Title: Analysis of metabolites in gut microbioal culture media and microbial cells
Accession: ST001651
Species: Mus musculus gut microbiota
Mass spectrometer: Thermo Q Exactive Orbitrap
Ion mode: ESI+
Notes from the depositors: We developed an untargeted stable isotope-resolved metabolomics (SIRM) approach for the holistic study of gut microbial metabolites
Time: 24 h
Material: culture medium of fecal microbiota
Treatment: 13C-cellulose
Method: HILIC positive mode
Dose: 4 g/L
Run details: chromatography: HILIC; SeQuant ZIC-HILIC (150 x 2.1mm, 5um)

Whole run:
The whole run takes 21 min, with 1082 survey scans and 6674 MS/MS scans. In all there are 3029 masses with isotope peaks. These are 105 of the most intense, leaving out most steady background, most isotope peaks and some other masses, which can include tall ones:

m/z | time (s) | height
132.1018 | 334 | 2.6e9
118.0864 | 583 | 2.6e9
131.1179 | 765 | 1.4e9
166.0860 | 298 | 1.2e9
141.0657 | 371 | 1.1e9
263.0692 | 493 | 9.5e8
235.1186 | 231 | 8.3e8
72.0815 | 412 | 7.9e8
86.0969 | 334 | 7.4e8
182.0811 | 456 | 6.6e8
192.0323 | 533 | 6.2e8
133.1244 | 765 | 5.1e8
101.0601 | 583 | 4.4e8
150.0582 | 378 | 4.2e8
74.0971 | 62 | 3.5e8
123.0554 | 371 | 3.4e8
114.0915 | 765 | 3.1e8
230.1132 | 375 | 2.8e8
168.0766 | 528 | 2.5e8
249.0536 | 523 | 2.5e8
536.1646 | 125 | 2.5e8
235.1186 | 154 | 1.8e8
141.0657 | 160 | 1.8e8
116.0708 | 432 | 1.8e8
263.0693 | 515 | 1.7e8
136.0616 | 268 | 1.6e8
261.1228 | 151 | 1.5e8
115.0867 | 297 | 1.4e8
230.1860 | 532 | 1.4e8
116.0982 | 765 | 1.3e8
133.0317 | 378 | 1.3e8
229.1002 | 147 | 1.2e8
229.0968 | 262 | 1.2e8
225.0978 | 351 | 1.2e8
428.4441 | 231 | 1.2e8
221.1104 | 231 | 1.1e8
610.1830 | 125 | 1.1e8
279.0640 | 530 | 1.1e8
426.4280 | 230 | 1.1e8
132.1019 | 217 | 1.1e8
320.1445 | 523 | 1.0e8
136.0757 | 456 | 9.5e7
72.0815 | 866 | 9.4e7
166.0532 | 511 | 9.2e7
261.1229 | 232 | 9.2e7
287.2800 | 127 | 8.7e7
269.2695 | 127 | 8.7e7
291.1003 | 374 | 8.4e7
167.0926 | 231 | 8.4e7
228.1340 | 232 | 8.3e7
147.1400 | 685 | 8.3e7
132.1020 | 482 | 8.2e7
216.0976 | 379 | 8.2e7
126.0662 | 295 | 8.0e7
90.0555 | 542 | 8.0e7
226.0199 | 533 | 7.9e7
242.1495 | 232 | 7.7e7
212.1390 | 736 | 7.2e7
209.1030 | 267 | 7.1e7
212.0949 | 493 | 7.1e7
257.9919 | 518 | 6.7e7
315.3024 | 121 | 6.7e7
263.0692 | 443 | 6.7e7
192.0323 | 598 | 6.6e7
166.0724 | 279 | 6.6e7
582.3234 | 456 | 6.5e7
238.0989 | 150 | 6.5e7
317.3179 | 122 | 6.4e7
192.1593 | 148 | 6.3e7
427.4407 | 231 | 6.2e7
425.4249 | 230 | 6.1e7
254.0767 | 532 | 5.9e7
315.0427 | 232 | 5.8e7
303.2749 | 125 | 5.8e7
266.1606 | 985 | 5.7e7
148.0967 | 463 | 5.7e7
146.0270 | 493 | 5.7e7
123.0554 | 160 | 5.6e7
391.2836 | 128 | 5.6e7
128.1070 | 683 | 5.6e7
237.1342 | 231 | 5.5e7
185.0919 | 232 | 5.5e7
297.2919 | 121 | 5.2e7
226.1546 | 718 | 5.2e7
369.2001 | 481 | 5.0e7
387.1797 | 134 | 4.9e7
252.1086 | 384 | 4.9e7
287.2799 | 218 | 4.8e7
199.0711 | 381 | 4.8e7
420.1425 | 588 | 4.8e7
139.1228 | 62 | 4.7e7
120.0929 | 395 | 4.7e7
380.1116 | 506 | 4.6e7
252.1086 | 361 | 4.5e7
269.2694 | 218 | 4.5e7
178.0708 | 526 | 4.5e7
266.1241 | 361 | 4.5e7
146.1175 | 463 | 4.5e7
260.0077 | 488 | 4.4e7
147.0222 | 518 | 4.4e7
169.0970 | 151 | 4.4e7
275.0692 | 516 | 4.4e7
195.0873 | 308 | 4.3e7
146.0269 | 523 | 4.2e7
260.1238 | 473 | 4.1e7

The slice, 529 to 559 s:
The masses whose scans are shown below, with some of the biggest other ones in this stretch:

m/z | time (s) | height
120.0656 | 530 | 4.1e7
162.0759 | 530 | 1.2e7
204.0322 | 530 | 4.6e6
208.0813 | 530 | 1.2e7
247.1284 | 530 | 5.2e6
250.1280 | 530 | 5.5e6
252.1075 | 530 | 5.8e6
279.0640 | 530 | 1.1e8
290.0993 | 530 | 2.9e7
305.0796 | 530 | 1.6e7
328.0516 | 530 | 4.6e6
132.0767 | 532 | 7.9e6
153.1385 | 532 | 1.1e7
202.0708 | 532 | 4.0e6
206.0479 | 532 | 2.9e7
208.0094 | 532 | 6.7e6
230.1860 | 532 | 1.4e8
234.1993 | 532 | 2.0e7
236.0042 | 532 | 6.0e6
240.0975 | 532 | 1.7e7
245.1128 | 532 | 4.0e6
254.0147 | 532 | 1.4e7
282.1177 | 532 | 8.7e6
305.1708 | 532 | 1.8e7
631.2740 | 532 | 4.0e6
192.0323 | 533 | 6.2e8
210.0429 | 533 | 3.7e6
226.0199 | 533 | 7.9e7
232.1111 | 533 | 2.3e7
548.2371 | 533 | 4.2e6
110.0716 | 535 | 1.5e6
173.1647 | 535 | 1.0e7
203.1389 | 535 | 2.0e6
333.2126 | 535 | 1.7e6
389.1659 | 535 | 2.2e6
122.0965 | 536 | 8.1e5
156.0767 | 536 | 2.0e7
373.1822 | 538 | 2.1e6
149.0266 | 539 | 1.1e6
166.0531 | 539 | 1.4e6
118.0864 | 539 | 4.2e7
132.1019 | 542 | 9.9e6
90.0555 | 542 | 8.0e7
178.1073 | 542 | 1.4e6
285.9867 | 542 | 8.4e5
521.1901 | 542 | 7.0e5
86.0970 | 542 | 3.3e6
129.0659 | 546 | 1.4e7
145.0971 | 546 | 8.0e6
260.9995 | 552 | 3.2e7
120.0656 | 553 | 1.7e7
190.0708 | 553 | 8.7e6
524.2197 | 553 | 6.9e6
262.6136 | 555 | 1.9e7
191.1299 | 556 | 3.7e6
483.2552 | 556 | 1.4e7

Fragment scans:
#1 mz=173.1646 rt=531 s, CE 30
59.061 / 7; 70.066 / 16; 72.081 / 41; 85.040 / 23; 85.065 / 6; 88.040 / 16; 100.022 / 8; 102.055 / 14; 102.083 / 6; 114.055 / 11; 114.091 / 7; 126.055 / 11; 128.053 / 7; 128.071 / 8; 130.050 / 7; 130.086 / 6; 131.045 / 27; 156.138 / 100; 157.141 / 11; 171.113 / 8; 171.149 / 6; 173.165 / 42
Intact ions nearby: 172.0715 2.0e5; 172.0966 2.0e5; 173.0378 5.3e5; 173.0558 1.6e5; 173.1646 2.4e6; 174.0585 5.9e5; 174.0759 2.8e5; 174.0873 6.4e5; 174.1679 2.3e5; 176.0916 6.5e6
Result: Ion C9H21N2O+, likely [M+H]+ of C9H20N2O; structure open.
Annotated peaks: m/z 59.061 C2H7N2+; m/z 70.066 C4H8N+; m/z 72.081 C4H10N+; m/z 85.065 C5H9O+; m/z 114.091 C6H12NO+; m/z 156.138 C9H18NO+; m/z 173.165 C9H21N2O+ precursor

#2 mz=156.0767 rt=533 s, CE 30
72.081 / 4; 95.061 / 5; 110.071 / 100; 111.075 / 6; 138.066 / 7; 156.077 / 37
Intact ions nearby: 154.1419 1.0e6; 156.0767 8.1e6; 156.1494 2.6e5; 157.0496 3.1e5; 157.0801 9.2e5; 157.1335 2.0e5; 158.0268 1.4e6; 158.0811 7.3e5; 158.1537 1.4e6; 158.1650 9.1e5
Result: Ion formula C6H10N3O2+; adduct and structure open.
Annotated peaks: m/z 95.061 C5H7N2+; m/z 110.071 C5H8N3+; m/z 138.066 C6H8N3O+; m/z 156.077 C6H10N3O2+ precursor

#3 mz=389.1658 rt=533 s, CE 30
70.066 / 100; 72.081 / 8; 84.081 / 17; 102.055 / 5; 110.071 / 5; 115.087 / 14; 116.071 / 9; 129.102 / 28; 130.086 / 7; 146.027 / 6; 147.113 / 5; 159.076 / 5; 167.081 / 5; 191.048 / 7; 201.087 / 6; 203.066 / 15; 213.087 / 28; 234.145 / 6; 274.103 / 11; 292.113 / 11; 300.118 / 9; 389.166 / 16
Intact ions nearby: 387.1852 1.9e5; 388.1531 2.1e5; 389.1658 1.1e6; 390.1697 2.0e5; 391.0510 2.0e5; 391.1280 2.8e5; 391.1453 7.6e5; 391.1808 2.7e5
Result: Ion C15H25N4O8+, likely [M+H]+ of C15H24N4O8; structure open.
Annotated peaks: m/z 70.066 C4H8N+; m/z 72.081 C4H10N+; m/z 84.081 C5H10N+; m/z 102.055 C4H8NO2+; m/z 110.071 C5H8N3+; m/z 115.087 C5H11N2O+; m/z 116.071 C5H10NO2+; m/z 129.102 C6H13N2O+; m/z 130.086 C6H12NO2+; m/z 147.113 C6H15N2O2+; m/z 159.076 C6H11N2O3+; m/z 167.081 C8H11N2O2+; m/z 201.087 C8H13N2O4+; m/z 203.066 C7H11N2O5+; m/z 213.087 C9H13N2O4+; m/z 234.145 C9H20N3O4+; m/z 274.103 C10H16N3O6+; m/z 292.113 C10H18N3O7+; m/z 300.118 C12H18N3O6+; m/z 389.166 C15H25N4O8+ precursor
Ranked candidates for C15H24N4O8 [M+H]+: CC(NC(=O)C(CO)NC(=O)C(CC(=O)O)NC(=O)C1CCCN1)C(=O)O (in silico) 12%; not listed 88%

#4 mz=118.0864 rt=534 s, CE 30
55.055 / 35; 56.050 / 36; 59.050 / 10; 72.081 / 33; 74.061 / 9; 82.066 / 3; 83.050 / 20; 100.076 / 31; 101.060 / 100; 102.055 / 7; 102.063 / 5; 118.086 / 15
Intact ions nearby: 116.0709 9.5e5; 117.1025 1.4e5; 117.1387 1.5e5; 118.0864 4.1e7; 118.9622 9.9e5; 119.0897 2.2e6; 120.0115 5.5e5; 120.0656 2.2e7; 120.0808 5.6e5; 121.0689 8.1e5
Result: C5H11NO2, [M+H]+: 5-aminopentanoate or an isomer (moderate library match). O=C(O)CCCCN Alternative with the same formula: 3-Amino-2,2-dimethylpropanoic acid (CC(C)(CN)C(=O)O).
Annotated peaks: m/z 55.055 C4H7+; m/z 56.050 C3H6N+; m/z 59.050 C3H7O+; m/z 72.081 C4H10N+; m/z 82.066 C5H8N+; m/z 83.050 C5H7O+; m/z 100.076 C5H10NO+; m/z 101.060 C5H9O2+; m/z 118.086 C5H12NO2+ precursor

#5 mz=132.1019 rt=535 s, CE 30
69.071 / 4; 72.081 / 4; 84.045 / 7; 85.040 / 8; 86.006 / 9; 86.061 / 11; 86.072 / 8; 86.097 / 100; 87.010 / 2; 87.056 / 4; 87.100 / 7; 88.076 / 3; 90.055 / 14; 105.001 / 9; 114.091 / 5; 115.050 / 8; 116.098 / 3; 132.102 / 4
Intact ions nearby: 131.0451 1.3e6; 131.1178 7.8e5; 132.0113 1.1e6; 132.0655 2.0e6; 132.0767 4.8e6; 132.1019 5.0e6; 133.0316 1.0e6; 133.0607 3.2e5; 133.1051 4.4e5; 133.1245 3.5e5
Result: Ion C6H14NO2+, likely [M+H]+ of C6H13NO2; structure open.
Annotated peaks: m/z 84.045 C4H6NO+; m/z 86.061 C4H8NO+; m/z 86.097 C5H12N+; m/z 90.055 C3H8NO2+; m/z 114.091 C6H12NO+; m/z 132.102 C6H14NO2+ precursor
Ranked candidates for C6H13NO2 [M+H]+: 2-(propylamino)propanoic acid, CCCNC(C)C(=O)O 9%; Leucine, CC(C)CC(N)C(=O)O 9%; not listed 82%

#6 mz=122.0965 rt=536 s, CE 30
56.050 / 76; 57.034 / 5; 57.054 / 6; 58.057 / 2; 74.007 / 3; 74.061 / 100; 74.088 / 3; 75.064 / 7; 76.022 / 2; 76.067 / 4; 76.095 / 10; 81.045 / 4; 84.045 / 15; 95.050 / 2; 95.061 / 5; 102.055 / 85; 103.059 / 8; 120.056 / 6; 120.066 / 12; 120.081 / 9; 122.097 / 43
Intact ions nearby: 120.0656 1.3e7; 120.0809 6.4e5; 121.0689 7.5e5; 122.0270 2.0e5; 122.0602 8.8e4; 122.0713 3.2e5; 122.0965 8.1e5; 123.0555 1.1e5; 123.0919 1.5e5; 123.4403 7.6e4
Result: Ion C8H12N+, likely [M+H]+ of C8H11N; structure open. Much of the strong signal is not assigned to this ion.

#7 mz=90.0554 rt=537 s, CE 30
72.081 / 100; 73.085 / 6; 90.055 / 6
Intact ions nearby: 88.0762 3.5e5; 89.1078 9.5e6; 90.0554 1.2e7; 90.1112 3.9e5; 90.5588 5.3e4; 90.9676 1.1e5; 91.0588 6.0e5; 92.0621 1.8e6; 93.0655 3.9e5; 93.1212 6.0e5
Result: Ion formula C3H8NO2+; adduct and structure open. Much of the strong signal is not assigned to this ion.

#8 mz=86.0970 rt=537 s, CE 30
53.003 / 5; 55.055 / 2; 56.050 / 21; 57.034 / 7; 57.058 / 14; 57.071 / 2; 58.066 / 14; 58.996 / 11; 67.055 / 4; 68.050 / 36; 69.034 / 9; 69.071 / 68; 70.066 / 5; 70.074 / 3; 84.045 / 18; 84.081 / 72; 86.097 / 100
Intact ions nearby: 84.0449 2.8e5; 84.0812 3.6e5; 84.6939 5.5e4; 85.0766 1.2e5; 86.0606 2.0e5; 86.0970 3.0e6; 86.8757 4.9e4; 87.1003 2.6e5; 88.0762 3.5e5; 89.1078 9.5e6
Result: Tentative composition C5H12N+. Possibly formed in the source.

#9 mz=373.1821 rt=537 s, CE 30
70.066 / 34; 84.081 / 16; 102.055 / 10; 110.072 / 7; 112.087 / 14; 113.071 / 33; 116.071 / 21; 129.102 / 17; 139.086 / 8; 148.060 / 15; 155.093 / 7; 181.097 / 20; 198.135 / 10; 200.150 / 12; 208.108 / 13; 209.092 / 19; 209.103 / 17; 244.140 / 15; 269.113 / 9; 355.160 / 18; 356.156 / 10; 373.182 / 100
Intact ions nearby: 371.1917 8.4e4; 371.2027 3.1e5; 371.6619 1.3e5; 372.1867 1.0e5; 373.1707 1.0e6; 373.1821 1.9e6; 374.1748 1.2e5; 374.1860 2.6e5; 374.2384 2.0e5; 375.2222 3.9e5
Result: Mass differences fit NH3 to 356.156, C5H7NO3 to 244.140. Fragments with one fitting formula: 155.093 C6H11N4O+, 116.071 C5H10NO2+, 113.071 C5H9N2O+, 102.055 C4H8NO2+, 84.081 C5H10N+, 70.066 C4H8N+. Candidate ion formulas, none certain: C14H25N6O6+ 0.35. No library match.

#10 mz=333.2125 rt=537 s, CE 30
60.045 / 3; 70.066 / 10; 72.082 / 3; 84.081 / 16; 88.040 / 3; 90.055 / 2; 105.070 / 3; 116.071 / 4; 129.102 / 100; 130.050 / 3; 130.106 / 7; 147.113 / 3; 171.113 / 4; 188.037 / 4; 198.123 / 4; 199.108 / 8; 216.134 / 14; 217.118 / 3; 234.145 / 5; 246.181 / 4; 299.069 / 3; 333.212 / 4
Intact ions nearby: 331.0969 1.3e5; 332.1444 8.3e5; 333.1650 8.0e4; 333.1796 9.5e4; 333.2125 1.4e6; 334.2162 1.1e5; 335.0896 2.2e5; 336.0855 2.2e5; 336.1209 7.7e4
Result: Ion C14H29N4O5+, likely [M+H]+ of C14H28N4O5; structure open.
Annotated peaks: m/z 70.066 C4H8N+; m/z 84.081 C5H10N+; m/z 129.102 C6H13N2O+; m/z 199.108 C9H15N2O3+; m/z 216.134 C9H18N3O3+; m/z 234.145 C9H20N3O4+; m/z 246.181 C11H24N3O3+; m/z 333.212 C14H29N4O5+ precursor

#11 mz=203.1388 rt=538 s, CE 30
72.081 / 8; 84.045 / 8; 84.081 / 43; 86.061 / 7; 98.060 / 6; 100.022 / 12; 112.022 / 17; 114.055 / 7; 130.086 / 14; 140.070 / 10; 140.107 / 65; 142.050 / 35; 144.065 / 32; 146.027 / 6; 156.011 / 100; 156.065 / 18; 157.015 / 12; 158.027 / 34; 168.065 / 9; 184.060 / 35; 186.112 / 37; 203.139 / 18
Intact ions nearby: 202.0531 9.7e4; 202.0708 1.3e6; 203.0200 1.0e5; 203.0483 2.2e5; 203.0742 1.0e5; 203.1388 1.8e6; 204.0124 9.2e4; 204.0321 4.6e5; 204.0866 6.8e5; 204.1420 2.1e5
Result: Ion formula C9H19N2O3+; adduct and structure open. Much of the strong signal is not assigned to this ion.

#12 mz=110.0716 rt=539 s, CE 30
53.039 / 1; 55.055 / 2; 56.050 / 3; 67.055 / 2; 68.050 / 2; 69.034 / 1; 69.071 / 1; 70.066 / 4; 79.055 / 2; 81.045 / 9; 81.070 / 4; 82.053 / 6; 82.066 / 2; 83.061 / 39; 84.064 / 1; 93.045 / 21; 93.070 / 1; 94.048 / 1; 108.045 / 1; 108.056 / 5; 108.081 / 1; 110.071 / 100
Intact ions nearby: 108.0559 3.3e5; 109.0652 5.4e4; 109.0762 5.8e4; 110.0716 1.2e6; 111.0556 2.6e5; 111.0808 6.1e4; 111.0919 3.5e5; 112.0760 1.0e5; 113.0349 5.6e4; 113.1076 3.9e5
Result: Elutes with scan 2, which has this ion among its fragments, so it may be a piece broken off in the ion source. Going by this scan only: Ion formula C5H8N3+; adduct and structure open.
Annotated peaks: m/z 55.055 C4H7+; m/z 56.050 C3H6N+; m/z 68.050 C4H6N+; m/z 70.066 C4H8N+; m/z 81.045 C4H5N2+; m/z 83.061 C4H7N2+; m/z 93.045 C5H5N2+; m/z 110.071 C5H8N3+ precursor

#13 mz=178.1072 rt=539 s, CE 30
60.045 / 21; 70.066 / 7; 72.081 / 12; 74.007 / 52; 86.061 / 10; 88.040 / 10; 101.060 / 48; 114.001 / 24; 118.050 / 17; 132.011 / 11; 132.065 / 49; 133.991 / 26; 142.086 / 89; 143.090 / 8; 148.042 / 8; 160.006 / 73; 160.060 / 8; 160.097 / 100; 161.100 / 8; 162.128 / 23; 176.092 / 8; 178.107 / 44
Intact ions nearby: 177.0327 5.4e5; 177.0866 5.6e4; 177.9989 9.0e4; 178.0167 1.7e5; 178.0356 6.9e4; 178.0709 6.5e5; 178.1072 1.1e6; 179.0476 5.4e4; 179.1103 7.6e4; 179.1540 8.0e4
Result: Ion C7H16NO4+, likely [M+H]+ of C7H15NO4; structure open.
Annotated peaks: m/z 60.045 C2H6NO+; m/z 70.066 C4H8N+; m/z 72.081 C4H10N+; m/z 86.061 C4H8NO+; m/z 88.040 C3H6NO2+; m/z 101.060 C5H9O2+; m/z 118.050 C4H8NO3+; m/z 132.065 C5H10NO3+; m/z 142.086 C7H12NO2+; m/z 160.097 C7H14NO3+; m/z 178.107 C7H16NO4+ precursor

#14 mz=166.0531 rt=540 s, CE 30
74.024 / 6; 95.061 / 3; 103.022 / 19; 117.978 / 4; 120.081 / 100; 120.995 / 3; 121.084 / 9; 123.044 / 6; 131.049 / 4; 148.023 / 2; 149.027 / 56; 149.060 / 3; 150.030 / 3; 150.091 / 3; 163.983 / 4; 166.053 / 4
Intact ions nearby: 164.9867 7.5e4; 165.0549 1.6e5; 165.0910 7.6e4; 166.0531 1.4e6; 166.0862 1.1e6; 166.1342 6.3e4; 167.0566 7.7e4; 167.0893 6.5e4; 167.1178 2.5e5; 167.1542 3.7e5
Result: Tentative composition C5H12NO3S+. This ion alone may not settle the call. Much of the strong signal is not assigned to this ion.

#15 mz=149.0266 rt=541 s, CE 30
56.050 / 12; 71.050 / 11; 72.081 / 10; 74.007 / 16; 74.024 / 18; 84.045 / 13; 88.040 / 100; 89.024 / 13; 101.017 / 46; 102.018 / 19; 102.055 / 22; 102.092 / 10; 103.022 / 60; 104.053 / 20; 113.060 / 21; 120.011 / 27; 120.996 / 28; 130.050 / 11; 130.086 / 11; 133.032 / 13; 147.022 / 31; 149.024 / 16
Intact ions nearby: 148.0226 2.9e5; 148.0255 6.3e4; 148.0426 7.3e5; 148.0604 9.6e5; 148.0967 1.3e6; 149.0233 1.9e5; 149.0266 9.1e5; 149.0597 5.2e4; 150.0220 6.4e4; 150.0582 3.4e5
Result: Ion C5H9O3S+, likely [M+H]+ of C5H8O3S; structure open. Much of the strong signal is not assigned to this ion.

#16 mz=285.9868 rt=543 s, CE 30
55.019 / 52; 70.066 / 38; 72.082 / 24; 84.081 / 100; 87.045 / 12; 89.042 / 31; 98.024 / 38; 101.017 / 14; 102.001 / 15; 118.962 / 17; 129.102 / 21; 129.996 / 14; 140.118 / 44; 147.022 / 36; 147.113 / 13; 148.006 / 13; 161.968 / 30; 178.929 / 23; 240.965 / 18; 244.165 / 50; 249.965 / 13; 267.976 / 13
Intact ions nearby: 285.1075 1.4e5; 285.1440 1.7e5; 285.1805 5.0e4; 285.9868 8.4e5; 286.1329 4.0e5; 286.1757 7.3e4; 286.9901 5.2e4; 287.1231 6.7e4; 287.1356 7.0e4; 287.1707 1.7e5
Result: Ion C7H12NO5S3+, likely [M+H]+ of C7H11NO5S3; structure open.
Annotated peaks: m/z 55.019 C3H3O+; m/z 70.066 C4H8N+; m/z 72.082 C4H10N+; m/z 84.081 C5H10N+; m/z 87.045 C4H7O2+; m/z 89.042 C4H9S+; m/z 98.024 C4H4NO2+; m/z 102.001 C3H4NOS+; m/z 118.962 C3H3OS2+; m/z 129.996 C4H4NO2S+; m/z 148.006 C4H6NO3S+; m/z 161.968 C4H4NO2S2+; m/z 178.929 C4H3O2S3+; m/z 240.965 C6H9O4S3+; m/z 249.965 C7H8NO3S3+; m/z 267.976 C7H10NO4S3+

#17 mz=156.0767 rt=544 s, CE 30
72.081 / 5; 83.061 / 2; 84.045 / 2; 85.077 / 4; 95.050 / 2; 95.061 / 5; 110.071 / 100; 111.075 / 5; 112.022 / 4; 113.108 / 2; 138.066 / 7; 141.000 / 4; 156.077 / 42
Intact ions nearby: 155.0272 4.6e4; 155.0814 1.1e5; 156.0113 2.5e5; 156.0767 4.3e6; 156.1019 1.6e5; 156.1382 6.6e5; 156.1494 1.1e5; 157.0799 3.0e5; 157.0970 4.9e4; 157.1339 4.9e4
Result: Likely histidine, NC(Cc1c[nH]cn1)C(=O)O (C6H9N3O2, [M+H]+). Likely class: Carboxylic acids and derivatives.
Annotated peaks: m/z 72.081 C4H10N+; m/z 95.061 C5H7N2+; m/z 110.071 C5H8N3+ histidine immonium; m/z 138.066 C6H8N3O+; m/z 156.077 C6H10N3O2+ precursor
Ranked candidates for C6H9N3O2 [M+H]+: histidine, NC(Cc1c[nH]cn1)C(=O)O 90%; not listed 10%

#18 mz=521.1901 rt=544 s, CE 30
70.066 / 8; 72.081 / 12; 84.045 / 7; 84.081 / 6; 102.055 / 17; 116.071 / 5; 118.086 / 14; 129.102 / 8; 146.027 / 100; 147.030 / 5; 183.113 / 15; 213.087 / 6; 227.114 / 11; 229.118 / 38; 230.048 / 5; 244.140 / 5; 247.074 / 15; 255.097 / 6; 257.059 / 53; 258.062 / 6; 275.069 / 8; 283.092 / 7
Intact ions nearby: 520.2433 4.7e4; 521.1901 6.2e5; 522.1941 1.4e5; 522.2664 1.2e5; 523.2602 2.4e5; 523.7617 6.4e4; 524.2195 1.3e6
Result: Fragments with one fitting formula: 118.086 C5H12NO2+, 116.071 C5H10NO2+, 102.055 C4H8NO2+, 84.081 C5H10N+, 84.045 C4H6NO+, 72.081 C4H10N+, 70.066 C4H8N+. No formula scored well. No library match.

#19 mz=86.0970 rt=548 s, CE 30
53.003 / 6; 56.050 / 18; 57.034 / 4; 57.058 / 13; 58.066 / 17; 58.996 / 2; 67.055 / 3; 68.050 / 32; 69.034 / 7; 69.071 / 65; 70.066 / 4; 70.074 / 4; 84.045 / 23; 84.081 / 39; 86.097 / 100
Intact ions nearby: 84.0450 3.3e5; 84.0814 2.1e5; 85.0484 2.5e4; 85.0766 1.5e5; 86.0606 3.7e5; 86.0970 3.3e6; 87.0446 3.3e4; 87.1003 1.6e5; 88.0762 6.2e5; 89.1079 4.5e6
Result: Ion C5H12N+, likely [M+H]+ of C5H11N; structure open.
Annotated peaks: m/z 56.050 C3H6N+; m/z 58.066 C3H8N+; m/z 69.071 C5H9+; m/z 70.066 C4H8N+; m/z 86.097 C5H12N+ precursor
Ranked candidates for C5H11N [M+H]+: Piperidine, C1CCNCC1 19%; Cyclopentylamine, NC1CCCC1 6%; not listed 75%

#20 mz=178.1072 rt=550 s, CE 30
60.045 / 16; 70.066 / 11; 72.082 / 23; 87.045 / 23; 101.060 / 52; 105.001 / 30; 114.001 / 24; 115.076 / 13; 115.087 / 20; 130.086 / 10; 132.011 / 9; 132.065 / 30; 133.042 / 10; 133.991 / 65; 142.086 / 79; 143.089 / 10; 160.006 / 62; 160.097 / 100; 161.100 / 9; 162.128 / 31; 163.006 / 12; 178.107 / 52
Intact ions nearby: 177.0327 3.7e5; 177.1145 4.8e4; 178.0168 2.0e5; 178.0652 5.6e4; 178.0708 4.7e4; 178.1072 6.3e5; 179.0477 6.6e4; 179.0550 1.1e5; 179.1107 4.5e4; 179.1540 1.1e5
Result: Ion C7H16NO4+, likely [M+H]+ of C7H15NO4; structure open.
Annotated peaks: m/z 60.045 C2H6NO+; m/z 70.066 C4H8N+; m/z 72.082 C4H10N+; m/z 87.045 C4H7O2+; m/z 101.060 C5H9O2+; m/z 115.076 C6H11O2+; m/z 130.086 C6H12NO2+; m/z 132.065 C5H10NO3+; m/z 142.086 C7H12NO2+; m/z 160.097 C7H14NO3+; m/z 178.107 C7H16NO4+ precursor

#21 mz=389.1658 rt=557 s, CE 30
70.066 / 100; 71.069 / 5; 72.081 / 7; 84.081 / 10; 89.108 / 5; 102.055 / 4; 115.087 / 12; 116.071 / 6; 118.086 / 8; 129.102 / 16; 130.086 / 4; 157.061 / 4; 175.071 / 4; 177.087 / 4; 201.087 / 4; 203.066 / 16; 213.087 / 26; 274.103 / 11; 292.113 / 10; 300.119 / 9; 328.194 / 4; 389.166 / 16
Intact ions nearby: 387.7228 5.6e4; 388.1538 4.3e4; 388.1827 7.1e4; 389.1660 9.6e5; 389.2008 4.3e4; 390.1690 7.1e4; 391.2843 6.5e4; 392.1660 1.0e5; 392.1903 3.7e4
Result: Ion C15H25N4O8+, likely [M+H]+ of C15H24N4O8; structure open.
Annotated peaks: m/z 70.066 C4H8N+; m/z 72.081 C4H10N+; m/z 84.081 C5H10N+; m/z 89.108 C4H13N2+; m/z 115.087 C5H11N2O+; m/z 116.071 C5H10NO2+; m/z 118.086 C5H12NO2+; m/z 129.102 C6H13N2O+; m/z 201.087 C8H13N2O4+; m/z 203.066 C7H11N2O5+; m/z 213.087 C9H13N2O4+; m/z 274.103 C10H16N3O6+; m/z 292.113 C10H18N3O7+; m/z 300.119 C12H18N3O6+; m/z 389.166 C15H25N4O8+ precursor
Ranked candidates for C15H24N4O8 [M+H]+: CC(NC(=O)C(CO)NC(=O)C(CC(=O)O)NC(=O)C1CCCN1)C(=O)O (in silico) 12%; not listed 88%

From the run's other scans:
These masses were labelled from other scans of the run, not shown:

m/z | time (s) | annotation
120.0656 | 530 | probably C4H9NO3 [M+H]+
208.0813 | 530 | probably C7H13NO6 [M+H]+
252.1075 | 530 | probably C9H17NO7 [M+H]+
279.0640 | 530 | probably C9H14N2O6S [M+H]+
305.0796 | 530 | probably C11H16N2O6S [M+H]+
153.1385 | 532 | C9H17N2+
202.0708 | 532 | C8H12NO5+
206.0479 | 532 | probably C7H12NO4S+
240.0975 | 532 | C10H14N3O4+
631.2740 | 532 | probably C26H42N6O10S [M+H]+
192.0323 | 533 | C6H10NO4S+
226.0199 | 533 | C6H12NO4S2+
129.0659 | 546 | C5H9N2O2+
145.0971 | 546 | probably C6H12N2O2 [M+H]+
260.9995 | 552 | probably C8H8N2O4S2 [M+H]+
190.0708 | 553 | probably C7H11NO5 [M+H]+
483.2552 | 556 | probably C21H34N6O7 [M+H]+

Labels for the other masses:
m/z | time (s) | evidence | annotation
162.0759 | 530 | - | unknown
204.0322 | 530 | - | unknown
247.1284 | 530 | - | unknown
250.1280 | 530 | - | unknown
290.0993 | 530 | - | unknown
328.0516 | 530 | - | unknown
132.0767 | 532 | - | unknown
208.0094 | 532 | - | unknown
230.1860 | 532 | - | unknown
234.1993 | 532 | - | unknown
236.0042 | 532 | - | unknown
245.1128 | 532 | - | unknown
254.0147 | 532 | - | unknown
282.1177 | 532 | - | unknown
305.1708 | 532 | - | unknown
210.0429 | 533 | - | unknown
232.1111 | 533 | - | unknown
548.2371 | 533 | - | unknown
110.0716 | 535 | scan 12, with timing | C5H8N3+, probably an in-source fragment of the molecule that gives 156.0767 (likely histidine)
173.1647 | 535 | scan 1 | probably C9H20N2O [M+H]+
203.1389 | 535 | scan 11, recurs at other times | probably C9H19N2O3+ (the spectrum may be mixed) (perhaps background, or a peak's tail)
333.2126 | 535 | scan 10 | probably C14H28N4O5 [M+H]+
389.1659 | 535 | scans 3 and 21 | probably C15H24N4O8 [M+H]+
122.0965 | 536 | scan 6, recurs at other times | probably C8H11N [M+H]+ (the spectrum may be mixed) (perhaps background, or a peak's tail)
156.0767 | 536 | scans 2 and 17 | likely histidine, C6H9N3O2 [M+H]+
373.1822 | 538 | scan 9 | unknown
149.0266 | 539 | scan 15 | probably C5H8O3S [M+H]+ (the spectrum may be mixed)
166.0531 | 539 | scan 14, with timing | probably [M+NH4]+ of the molecule that gives 149.0266 (C5H8O3S)
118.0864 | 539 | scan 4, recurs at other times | tentatively 5-aminopentanoate or an isomer, C5H11NO2 [M+H]+ (perhaps background, or a peak's tail)
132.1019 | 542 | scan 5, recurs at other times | probably C6H13NO2 [M+H]+ (perhaps background, or a peak's tail)
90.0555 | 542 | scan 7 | probably C3H8NO2+ (the spectrum may be mixed)
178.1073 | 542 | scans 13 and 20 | probably C7H15NO4 [M+H]+
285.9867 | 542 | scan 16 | probably C7H11NO5S3 [M+H]+
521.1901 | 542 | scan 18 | unknown
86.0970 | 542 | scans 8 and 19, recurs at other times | probably C5H11N [M+H]+ (perhaps background, or a peak's tail)
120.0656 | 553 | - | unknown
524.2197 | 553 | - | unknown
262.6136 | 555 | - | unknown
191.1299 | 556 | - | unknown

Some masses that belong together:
- At 536 s, 2 masses probably come from one molecule, likely histidine (C6H9N3O2): 156.0767 [M+H]+ and 110.0716 fragment.
- At 539 s, 2 masses probably come from one molecule, C5H8O3S: 149.0266 [M+H]+ and 166.0531 [M+NH4]+.